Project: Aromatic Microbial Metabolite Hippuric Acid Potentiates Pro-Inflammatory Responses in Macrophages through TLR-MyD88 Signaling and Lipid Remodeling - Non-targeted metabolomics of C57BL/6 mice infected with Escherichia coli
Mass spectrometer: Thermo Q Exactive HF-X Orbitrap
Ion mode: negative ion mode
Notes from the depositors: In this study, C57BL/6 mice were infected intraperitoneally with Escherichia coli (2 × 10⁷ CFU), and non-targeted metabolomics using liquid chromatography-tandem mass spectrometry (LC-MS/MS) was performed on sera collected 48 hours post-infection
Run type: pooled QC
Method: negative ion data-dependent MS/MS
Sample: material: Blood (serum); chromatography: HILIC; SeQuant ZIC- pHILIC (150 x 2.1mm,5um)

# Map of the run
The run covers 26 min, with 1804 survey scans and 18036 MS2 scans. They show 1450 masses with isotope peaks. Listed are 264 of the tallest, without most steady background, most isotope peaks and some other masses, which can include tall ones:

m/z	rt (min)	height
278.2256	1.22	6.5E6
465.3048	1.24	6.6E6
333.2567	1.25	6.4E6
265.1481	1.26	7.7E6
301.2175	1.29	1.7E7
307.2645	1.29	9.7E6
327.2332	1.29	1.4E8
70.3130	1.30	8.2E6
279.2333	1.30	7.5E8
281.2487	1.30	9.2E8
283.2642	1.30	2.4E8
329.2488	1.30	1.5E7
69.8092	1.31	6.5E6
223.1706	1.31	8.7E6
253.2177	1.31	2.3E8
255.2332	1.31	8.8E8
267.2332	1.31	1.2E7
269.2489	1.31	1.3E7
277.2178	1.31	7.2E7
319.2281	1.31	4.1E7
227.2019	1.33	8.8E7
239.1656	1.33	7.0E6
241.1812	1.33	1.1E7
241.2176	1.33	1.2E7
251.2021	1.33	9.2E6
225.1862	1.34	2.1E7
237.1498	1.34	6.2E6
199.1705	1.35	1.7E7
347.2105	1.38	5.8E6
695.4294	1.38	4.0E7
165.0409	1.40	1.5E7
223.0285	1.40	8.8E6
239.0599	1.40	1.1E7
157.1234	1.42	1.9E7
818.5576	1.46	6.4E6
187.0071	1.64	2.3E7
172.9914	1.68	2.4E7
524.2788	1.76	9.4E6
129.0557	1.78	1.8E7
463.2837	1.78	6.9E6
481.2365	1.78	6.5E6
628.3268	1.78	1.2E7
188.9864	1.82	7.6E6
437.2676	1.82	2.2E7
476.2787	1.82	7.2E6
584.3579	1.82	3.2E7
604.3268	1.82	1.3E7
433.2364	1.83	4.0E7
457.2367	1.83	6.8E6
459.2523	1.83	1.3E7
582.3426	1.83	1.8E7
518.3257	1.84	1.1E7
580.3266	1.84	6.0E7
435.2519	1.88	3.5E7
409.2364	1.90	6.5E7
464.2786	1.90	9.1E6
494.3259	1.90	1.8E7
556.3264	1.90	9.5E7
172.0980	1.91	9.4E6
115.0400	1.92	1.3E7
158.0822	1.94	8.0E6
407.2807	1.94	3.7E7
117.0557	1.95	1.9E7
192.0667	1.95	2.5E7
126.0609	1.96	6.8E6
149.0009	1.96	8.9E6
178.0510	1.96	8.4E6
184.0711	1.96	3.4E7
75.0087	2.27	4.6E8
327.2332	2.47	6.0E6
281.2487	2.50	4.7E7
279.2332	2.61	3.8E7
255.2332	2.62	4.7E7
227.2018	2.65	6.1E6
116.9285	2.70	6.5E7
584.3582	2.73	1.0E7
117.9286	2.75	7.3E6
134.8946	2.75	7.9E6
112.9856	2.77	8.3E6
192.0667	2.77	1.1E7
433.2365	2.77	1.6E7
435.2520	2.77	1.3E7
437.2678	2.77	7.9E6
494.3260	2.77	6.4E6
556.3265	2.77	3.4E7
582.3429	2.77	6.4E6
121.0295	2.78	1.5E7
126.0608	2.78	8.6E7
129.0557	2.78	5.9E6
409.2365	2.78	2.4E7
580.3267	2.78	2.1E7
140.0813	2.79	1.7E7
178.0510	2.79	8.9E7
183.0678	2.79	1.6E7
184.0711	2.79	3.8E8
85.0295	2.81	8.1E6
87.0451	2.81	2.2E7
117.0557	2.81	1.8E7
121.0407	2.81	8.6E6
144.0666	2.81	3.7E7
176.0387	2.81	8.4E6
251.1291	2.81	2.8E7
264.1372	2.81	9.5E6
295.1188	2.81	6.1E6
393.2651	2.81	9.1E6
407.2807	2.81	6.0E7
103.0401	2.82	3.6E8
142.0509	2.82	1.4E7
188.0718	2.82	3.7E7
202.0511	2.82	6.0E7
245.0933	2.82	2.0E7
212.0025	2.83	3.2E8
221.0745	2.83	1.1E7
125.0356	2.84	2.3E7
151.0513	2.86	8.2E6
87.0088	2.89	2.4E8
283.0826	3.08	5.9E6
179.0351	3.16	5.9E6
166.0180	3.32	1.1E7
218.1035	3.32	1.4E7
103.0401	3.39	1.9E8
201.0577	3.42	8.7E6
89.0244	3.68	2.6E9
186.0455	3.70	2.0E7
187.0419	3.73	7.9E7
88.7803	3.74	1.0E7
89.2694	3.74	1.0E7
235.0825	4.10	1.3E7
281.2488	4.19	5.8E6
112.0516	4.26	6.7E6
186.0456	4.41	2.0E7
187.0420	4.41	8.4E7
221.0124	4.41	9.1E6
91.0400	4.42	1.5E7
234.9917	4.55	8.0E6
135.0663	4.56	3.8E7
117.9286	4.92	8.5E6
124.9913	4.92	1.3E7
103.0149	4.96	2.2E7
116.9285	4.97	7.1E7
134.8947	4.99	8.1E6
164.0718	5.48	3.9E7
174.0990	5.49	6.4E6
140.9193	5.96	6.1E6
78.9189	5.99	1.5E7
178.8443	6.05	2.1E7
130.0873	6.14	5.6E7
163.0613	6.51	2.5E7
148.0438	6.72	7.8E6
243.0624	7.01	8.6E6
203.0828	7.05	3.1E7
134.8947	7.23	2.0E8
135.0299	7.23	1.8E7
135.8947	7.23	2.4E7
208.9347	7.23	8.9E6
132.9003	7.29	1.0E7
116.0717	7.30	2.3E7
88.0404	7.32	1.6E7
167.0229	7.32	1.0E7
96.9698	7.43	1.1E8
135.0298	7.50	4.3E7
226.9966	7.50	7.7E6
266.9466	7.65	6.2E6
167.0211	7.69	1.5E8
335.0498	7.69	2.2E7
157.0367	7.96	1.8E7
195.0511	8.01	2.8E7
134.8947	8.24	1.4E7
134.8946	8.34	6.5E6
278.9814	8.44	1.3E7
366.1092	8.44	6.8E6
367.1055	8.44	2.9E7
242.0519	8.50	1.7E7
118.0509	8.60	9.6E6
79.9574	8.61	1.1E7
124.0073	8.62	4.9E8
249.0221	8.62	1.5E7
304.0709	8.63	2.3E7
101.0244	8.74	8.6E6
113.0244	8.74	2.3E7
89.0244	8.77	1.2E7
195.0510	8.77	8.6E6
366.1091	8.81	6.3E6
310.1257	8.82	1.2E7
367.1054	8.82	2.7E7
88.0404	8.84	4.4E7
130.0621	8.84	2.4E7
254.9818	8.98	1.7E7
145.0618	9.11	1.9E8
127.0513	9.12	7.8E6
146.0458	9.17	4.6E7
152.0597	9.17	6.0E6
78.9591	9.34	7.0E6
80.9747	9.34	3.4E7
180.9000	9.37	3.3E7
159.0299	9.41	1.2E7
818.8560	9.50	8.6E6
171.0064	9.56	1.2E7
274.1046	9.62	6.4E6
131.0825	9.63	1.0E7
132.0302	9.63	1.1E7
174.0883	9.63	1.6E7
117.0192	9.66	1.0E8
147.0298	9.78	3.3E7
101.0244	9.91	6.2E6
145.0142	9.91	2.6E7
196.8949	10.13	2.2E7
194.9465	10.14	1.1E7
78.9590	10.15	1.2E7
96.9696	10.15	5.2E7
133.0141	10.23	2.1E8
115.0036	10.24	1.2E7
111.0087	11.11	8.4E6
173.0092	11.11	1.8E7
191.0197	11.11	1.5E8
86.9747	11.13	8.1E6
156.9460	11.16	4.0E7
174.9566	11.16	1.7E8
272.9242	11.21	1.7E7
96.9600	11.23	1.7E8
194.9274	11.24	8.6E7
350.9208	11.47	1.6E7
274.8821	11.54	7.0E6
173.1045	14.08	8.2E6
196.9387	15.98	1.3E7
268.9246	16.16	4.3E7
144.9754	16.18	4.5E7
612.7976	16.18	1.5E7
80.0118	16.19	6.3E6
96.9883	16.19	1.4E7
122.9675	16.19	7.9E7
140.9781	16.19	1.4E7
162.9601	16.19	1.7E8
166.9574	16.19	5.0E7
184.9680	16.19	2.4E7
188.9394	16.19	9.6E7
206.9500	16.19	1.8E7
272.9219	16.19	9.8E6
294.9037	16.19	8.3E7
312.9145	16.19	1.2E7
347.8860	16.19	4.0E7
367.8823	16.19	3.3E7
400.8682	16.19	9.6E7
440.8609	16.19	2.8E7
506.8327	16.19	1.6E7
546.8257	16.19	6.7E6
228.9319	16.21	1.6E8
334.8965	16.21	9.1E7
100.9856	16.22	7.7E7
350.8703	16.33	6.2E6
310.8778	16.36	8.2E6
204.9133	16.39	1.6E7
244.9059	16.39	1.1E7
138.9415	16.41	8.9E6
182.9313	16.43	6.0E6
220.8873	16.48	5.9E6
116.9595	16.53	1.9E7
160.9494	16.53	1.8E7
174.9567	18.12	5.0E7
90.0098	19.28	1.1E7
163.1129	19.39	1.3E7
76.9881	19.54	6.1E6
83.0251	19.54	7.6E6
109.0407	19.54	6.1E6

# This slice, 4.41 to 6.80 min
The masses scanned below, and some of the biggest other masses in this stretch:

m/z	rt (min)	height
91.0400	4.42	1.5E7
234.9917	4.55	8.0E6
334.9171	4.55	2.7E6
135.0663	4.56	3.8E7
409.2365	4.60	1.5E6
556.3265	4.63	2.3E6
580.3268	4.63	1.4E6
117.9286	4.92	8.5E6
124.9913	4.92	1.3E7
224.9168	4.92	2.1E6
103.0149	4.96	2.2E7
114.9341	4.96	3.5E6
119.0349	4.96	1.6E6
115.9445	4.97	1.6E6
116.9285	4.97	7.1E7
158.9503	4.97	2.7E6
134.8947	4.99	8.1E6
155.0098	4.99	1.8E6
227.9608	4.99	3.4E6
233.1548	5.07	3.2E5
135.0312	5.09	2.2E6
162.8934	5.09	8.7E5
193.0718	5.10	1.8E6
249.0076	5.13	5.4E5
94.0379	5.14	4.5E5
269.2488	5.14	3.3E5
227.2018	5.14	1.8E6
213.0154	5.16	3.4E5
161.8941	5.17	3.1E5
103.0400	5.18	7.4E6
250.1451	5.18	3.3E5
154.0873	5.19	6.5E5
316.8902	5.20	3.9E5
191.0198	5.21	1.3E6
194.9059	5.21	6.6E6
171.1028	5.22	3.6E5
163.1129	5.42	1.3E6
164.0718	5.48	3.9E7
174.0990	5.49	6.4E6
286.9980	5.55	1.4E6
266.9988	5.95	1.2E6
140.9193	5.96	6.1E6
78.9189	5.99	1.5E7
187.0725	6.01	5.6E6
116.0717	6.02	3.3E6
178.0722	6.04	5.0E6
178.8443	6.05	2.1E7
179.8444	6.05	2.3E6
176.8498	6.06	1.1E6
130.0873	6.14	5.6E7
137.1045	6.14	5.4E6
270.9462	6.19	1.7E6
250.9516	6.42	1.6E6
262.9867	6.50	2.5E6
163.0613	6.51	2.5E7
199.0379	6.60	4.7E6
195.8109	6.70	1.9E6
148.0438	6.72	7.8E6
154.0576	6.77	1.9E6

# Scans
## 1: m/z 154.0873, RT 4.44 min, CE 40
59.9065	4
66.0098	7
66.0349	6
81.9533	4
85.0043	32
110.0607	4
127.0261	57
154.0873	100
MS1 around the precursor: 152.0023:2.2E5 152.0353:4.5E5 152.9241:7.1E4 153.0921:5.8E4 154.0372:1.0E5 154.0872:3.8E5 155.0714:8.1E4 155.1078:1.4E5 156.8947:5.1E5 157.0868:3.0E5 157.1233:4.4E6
Formula: undetermined. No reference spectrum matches.

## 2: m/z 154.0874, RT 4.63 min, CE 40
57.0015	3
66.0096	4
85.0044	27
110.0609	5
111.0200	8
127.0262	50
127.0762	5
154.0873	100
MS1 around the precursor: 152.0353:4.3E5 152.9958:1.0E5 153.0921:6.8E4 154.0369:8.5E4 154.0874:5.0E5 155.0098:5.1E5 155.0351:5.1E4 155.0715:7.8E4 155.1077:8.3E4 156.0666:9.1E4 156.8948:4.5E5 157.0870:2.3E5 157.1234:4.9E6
Precursor loses HCN to 127.0762. Formula: undetermined. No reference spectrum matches.

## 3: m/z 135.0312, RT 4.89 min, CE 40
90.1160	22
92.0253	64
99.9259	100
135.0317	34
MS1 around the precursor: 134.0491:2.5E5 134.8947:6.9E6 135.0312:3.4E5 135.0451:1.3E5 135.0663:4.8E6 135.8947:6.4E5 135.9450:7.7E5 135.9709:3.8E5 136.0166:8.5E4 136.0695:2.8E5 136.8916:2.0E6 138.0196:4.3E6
Best ion formula, uncertain: C5H3N4O-. The spectrum may be mixed.

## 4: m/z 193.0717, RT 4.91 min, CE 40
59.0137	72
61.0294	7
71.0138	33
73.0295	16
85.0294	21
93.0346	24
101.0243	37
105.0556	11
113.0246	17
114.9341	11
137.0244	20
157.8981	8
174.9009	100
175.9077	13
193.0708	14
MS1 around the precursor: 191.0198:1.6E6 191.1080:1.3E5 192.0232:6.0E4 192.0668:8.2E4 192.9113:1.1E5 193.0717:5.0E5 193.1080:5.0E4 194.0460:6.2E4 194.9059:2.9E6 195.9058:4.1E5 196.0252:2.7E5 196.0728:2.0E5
The ion is C7H13O6-. Class: Organooxygen compounds.
Peaks: 59.0137 = C2H3O2- | 61.0294 = C2H5O2- | 71.0138 = C3H3O2- | 73.0295 = C3H5O2- | 85.0294 = C4H5O2- | 93.0346 = C6H5O- | 101.0243 = C4H5O3- (C3H8O3 lost) | 105.0556 = C4H9O3- (C3H4O3 lost) | 113.0246 = C5H5O3- | 193.0708 = precursor

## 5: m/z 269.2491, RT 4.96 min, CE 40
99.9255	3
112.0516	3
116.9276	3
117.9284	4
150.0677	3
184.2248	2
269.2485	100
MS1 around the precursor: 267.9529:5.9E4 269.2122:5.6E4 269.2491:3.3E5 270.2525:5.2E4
Best ion formula, uncertain: C17H33O2-. A better scan would help confirm this.

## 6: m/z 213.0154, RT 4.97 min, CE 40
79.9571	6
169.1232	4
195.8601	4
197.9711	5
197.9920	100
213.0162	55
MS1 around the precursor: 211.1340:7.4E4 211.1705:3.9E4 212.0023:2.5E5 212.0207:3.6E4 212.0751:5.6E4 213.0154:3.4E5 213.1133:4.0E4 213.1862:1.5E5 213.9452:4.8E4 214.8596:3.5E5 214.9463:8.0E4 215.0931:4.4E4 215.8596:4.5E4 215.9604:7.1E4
C7H5N2O6-; most likely C7H6N2O6 as [M-H]-. No structure assigned. Class: Phenols.

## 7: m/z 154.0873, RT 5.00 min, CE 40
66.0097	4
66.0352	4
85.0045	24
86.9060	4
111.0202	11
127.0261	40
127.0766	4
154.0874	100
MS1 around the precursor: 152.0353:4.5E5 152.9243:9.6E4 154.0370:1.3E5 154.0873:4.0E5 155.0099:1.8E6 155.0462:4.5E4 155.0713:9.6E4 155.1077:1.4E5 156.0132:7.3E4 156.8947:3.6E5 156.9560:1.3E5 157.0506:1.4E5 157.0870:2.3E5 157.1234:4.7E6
Precursor loses HCN to 127.0766. Formula: undetermined. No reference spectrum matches.

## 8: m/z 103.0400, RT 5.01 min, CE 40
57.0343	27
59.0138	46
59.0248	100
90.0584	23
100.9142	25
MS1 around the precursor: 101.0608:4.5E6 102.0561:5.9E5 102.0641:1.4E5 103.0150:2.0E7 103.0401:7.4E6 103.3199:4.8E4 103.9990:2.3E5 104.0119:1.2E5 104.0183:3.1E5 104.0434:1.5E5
The ion is C4H7O3-. Some main peaks are unassigned, so the spectrum may be mixed. The spectrum may be mixed.

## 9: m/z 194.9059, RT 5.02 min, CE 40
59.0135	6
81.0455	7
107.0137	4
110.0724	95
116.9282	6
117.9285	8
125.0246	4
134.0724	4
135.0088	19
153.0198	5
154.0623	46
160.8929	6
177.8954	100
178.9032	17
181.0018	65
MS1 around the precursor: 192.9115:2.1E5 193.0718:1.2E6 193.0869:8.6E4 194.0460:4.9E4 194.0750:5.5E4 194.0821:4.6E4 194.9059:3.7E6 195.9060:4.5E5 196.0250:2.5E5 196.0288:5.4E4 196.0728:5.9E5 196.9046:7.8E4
Formula: undetermined. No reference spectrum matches.

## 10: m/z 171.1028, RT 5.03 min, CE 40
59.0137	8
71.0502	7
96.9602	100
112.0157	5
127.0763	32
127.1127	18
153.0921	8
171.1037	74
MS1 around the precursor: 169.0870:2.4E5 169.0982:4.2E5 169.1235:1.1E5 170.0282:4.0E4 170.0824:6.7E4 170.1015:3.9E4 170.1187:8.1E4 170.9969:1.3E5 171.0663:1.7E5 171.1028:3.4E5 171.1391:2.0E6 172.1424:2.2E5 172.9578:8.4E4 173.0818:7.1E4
Best ion formula, uncertain: C9H15O3-. The spectrum may be mixed.

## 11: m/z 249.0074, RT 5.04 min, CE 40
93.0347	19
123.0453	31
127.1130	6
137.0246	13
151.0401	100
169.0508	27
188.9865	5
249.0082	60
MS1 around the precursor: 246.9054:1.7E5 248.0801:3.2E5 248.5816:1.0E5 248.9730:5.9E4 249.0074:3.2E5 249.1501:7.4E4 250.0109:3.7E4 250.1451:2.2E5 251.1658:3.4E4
C8H9O7S-; most likely C8H10O7S as [M-H]-. No structure assigned. Class: Organic sulfuric acids and derivatives.
Peaks: 93.0347 = C6H5O- | 123.0453 = C7H7O2- | 137.0246 = C7H5O3- | 151.0401 = C8H7O3- (H2O4S lost) | 169.0508 = C8H9O4- (SO3 lost) | 188.9865 = C6H5O5S- (C2H4O2 lost) | 249.0082 = precursor
Possible structures for C8H10O7S [M-H]- (probability): O=S(=O)(O)Oc1cc(C(O)CO)ccc1O (in silico), p=0.09 | 3,4-Dihydroxyphenylglycol O-sulfate, O=S(=O)(O)Oc1ccc(C(O)CO)cc1O, p=0.09 | something else, p=0.82

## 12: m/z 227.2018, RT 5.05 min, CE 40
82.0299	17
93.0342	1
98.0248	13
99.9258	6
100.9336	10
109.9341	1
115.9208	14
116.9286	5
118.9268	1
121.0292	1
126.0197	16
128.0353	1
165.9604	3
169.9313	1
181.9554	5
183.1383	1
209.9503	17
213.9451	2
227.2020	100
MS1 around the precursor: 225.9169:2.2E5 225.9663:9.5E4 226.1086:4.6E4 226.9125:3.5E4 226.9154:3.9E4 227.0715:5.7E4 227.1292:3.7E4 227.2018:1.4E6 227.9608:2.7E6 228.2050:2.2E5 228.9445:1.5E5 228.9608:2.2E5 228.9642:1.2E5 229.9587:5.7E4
C14H27O2-; most likely C14H28O2 as [M-H]-. No structure assigned.

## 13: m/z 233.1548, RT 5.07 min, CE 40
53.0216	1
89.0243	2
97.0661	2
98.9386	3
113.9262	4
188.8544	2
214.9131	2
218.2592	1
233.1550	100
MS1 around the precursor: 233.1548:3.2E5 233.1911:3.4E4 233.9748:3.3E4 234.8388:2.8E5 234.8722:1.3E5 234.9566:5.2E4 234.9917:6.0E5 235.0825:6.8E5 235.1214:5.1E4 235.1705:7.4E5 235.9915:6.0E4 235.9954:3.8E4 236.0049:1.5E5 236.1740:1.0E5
Best ion formula, uncertain: C15H21O2-. A better scan would help confirm this.

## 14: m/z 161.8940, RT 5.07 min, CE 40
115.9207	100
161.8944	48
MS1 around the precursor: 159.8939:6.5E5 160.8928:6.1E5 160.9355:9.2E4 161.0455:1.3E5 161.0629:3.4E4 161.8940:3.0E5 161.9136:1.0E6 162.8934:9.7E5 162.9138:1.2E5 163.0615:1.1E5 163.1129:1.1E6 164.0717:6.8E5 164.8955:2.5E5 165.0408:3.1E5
Likely inorganic or metal-containing ion. The spectrum may be mixed.

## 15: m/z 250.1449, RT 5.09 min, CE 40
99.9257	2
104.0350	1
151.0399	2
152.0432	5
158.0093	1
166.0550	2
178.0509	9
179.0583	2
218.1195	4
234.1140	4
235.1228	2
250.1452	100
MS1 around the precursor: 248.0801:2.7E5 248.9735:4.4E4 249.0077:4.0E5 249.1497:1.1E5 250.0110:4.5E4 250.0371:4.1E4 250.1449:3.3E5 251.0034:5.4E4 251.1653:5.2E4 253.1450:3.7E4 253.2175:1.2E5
C14H20NO3-; most likely C14H21NO3 as [M-H]-. No structure assigned.
Peaks: 104.0350 = C3H6NO3- | 151.0399 = C8H7O3- (C6H13N lost) | 178.0509 = C9H8NO3- (C5H12 lost) | 179.0583 = C9H9NO3-• | 218.1195 = C13H16NO2- (CH4O lost) | 234.1140 = C13H16NO3- (CH4 lost) | 250.1452 = precursor

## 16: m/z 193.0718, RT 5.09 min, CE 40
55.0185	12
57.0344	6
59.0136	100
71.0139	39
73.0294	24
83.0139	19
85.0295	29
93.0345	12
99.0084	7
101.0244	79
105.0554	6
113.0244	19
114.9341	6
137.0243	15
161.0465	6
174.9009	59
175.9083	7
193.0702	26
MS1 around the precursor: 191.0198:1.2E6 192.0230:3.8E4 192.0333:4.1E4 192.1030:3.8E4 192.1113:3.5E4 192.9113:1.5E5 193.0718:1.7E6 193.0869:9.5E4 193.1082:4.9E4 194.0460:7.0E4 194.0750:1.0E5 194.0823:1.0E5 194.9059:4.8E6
The ion is C7H13O6-. Class: Organooxygen compounds.
Peaks: 55.0185 = C3H3O- | 57.0344 = C3H5O- | 59.0136 = C2H3O2- | 71.0139 = C3H3O2- | 73.0294 = C3H5O2- | 83.0139 = C4H3O2- | 85.0295 = C4H5O2- | 93.0345 = C6H5O- | 99.0084 = C4H3O3- | 101.0244 = C4H5O3- (C3H8O3 lost) | 105.0554 = C4H9O3- (C3H4O3 lost) | 113.0244 = C5H5O3- | 161.0465 = C6H9O5- (CH4O lost) | 193.0702 = precursor
Possible structures for C7H14O6 [M-H]- (probability): Methyl beta-galactoside, COC1OC(CO)C(O)C(O)C1O, p=0.23 | Methyl alpha-glucofuranoside, COC1OC(C(O)CO)C(O)C1O, p=0.11 | 2-(2-hydroxyethoxy)-5-(hydroxymethyl)oxolane-3,4-diol, OCCOC1OC(CO)C(O)C1O, p=0.04 | methyl alpha-fructofuranoside, COC1(CO)OC(CO)C(O)C1O, p=0.03 | something else, p=0.59

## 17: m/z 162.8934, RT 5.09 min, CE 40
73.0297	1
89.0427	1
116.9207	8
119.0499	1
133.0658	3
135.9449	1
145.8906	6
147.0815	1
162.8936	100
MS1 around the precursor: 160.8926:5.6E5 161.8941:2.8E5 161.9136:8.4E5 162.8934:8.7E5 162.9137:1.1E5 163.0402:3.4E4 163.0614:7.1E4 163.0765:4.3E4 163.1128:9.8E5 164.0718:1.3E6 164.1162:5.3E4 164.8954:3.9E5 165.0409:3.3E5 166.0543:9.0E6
Formula: undetermined. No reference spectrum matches. The spectrum may be mixed.

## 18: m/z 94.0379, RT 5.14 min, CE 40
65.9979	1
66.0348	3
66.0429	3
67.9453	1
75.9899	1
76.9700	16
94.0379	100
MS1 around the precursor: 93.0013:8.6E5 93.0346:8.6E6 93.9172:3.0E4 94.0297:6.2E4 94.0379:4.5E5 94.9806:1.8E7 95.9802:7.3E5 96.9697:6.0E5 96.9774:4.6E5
Precursor loses CO to 66.0429. Formula: undetermined. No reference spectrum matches.

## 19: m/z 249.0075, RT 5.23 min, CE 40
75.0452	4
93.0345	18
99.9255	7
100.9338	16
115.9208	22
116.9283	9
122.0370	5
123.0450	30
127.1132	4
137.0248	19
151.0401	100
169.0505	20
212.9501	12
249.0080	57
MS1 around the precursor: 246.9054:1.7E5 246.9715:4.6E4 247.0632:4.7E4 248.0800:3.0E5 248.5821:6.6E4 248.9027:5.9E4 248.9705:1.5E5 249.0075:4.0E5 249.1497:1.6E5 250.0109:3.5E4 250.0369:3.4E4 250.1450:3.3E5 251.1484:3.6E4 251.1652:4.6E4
C8H9O7S-; most likely C8H10O7S as [M-H]-. No structure assigned. Class: Organic sulfuric acids and derivatives.
Peaks: 93.0345 = C6H5O- | 123.0450 = C7H7O2- | 137.0248 = C7H5O3- | 151.0401 = C8H7O3- (H2O4S lost) | 169.0505 = C8H9O4- (SO3 lost) | 249.0080 = precursor
Possible structures for C8H10O7S [M-H]- (probability): O=S(=O)(O)Oc1cc(C(O)CO)ccc1O (in silico), p=0.09 | 3,4-Dihydroxyphenylglycol O-sulfate, O=S(=O)(O)Oc1ccc(C(O)CO)cc1O, p=0.09 | something else, p=0.82

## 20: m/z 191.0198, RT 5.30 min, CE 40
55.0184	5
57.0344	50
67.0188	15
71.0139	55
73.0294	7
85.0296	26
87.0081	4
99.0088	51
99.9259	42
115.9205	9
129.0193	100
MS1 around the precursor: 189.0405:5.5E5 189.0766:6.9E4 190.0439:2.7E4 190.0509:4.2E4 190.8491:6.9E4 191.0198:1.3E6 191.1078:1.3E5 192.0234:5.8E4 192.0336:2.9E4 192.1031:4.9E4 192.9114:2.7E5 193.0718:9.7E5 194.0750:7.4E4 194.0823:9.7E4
C6H7O7-; most likely C6H8O7 as [M-H]-. No structure assigned.
Peaks: 55.0184 = C3H3O- | 57.0344 = C3H5O- | 67.0188 = C4H3O- | 71.0139 = C3H3O2- | 73.0294 = C3H5O2- | 85.0296 = C4H5O2- | 87.0081 = C3H3O3- | 99.0088 = C4H3O3- (C2H4O4 lost) | 129.0193 = C5H5O4- (CH2O3 lost)

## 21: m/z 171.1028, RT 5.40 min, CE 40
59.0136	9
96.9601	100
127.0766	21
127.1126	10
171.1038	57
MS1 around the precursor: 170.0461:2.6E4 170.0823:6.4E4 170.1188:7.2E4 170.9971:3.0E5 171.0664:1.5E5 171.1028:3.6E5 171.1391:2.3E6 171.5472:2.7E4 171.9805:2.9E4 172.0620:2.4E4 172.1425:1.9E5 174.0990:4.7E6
Best ion formula, uncertain: C9H15O3-. The spectrum may be mixed.

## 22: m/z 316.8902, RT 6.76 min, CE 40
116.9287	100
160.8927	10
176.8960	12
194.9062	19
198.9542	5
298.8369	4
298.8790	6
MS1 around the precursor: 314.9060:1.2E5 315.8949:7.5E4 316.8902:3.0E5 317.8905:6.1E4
Likely inorganic or metal-containing ion.

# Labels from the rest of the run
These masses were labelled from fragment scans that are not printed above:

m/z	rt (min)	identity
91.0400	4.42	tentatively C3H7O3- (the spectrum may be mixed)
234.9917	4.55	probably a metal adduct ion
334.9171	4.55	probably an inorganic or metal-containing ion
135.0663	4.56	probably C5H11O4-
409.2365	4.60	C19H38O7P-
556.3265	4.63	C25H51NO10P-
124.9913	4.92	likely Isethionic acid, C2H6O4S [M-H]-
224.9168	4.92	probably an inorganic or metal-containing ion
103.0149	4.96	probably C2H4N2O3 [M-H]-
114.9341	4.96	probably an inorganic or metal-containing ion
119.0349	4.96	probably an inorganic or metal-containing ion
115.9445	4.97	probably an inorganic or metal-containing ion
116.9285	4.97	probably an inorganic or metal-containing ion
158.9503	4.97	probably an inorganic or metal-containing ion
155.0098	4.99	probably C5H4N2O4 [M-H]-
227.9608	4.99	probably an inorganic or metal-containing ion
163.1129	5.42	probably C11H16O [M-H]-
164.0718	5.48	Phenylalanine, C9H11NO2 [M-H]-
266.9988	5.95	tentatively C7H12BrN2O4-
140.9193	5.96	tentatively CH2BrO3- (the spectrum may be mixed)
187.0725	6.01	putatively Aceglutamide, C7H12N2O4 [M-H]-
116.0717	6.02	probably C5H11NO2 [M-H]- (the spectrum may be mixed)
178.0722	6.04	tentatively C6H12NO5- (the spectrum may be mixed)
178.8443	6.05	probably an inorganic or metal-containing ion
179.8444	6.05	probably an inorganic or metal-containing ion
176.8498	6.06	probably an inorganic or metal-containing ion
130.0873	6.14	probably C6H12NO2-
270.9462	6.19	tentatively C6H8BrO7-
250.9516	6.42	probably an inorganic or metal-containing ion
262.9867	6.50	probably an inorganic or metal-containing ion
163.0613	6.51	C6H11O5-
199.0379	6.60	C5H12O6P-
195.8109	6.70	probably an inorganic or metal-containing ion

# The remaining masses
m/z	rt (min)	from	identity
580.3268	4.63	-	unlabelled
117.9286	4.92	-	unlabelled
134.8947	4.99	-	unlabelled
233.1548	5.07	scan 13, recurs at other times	tentatively C15H21O2- (perhaps background, or a peak's tail)
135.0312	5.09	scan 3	tentatively C5H3N4O- (the spectrum may be mixed)
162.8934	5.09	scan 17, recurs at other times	unlabelled (perhaps background, or a peak's tail)
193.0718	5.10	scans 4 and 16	C7H13O6-
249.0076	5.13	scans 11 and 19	probably C8H10O7S [M-H]-
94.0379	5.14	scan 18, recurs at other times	unlabelled (perhaps background, or a peak's tail)
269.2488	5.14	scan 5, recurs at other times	tentatively C17H33O2- (perhaps background, or a peak's tail)
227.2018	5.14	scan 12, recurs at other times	probably C14H28O2 [M-H]- (perhaps background, or a peak's tail)
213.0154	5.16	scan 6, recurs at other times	probably C7H6N2O6 [M-H]- (perhaps background, or a peak's tail)
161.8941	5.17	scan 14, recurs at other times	probably an inorganic or metal-containing ion (perhaps background, or a peak's tail)
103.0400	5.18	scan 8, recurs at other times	probably C4H7O3- (the spectrum may be mixed) (perhaps background, or a peak's tail)
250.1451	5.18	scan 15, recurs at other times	probably C14H21NO3 [M-H]- (perhaps background, or a peak's tail)
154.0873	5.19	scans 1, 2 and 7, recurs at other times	unlabelled (perhaps background, or a peak's tail)
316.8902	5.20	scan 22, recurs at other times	probably an inorganic or metal-containing ion (perhaps background, or a peak's tail)
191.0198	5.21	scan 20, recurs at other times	probably C6H8O7 [M-H]- (perhaps background, or a peak's tail)
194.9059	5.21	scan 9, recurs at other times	unlabelled (perhaps background, or a peak's tail)
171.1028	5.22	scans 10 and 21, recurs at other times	tentatively C9H15O3- (the spectrum may be mixed) (perhaps background, or a peak's tail)
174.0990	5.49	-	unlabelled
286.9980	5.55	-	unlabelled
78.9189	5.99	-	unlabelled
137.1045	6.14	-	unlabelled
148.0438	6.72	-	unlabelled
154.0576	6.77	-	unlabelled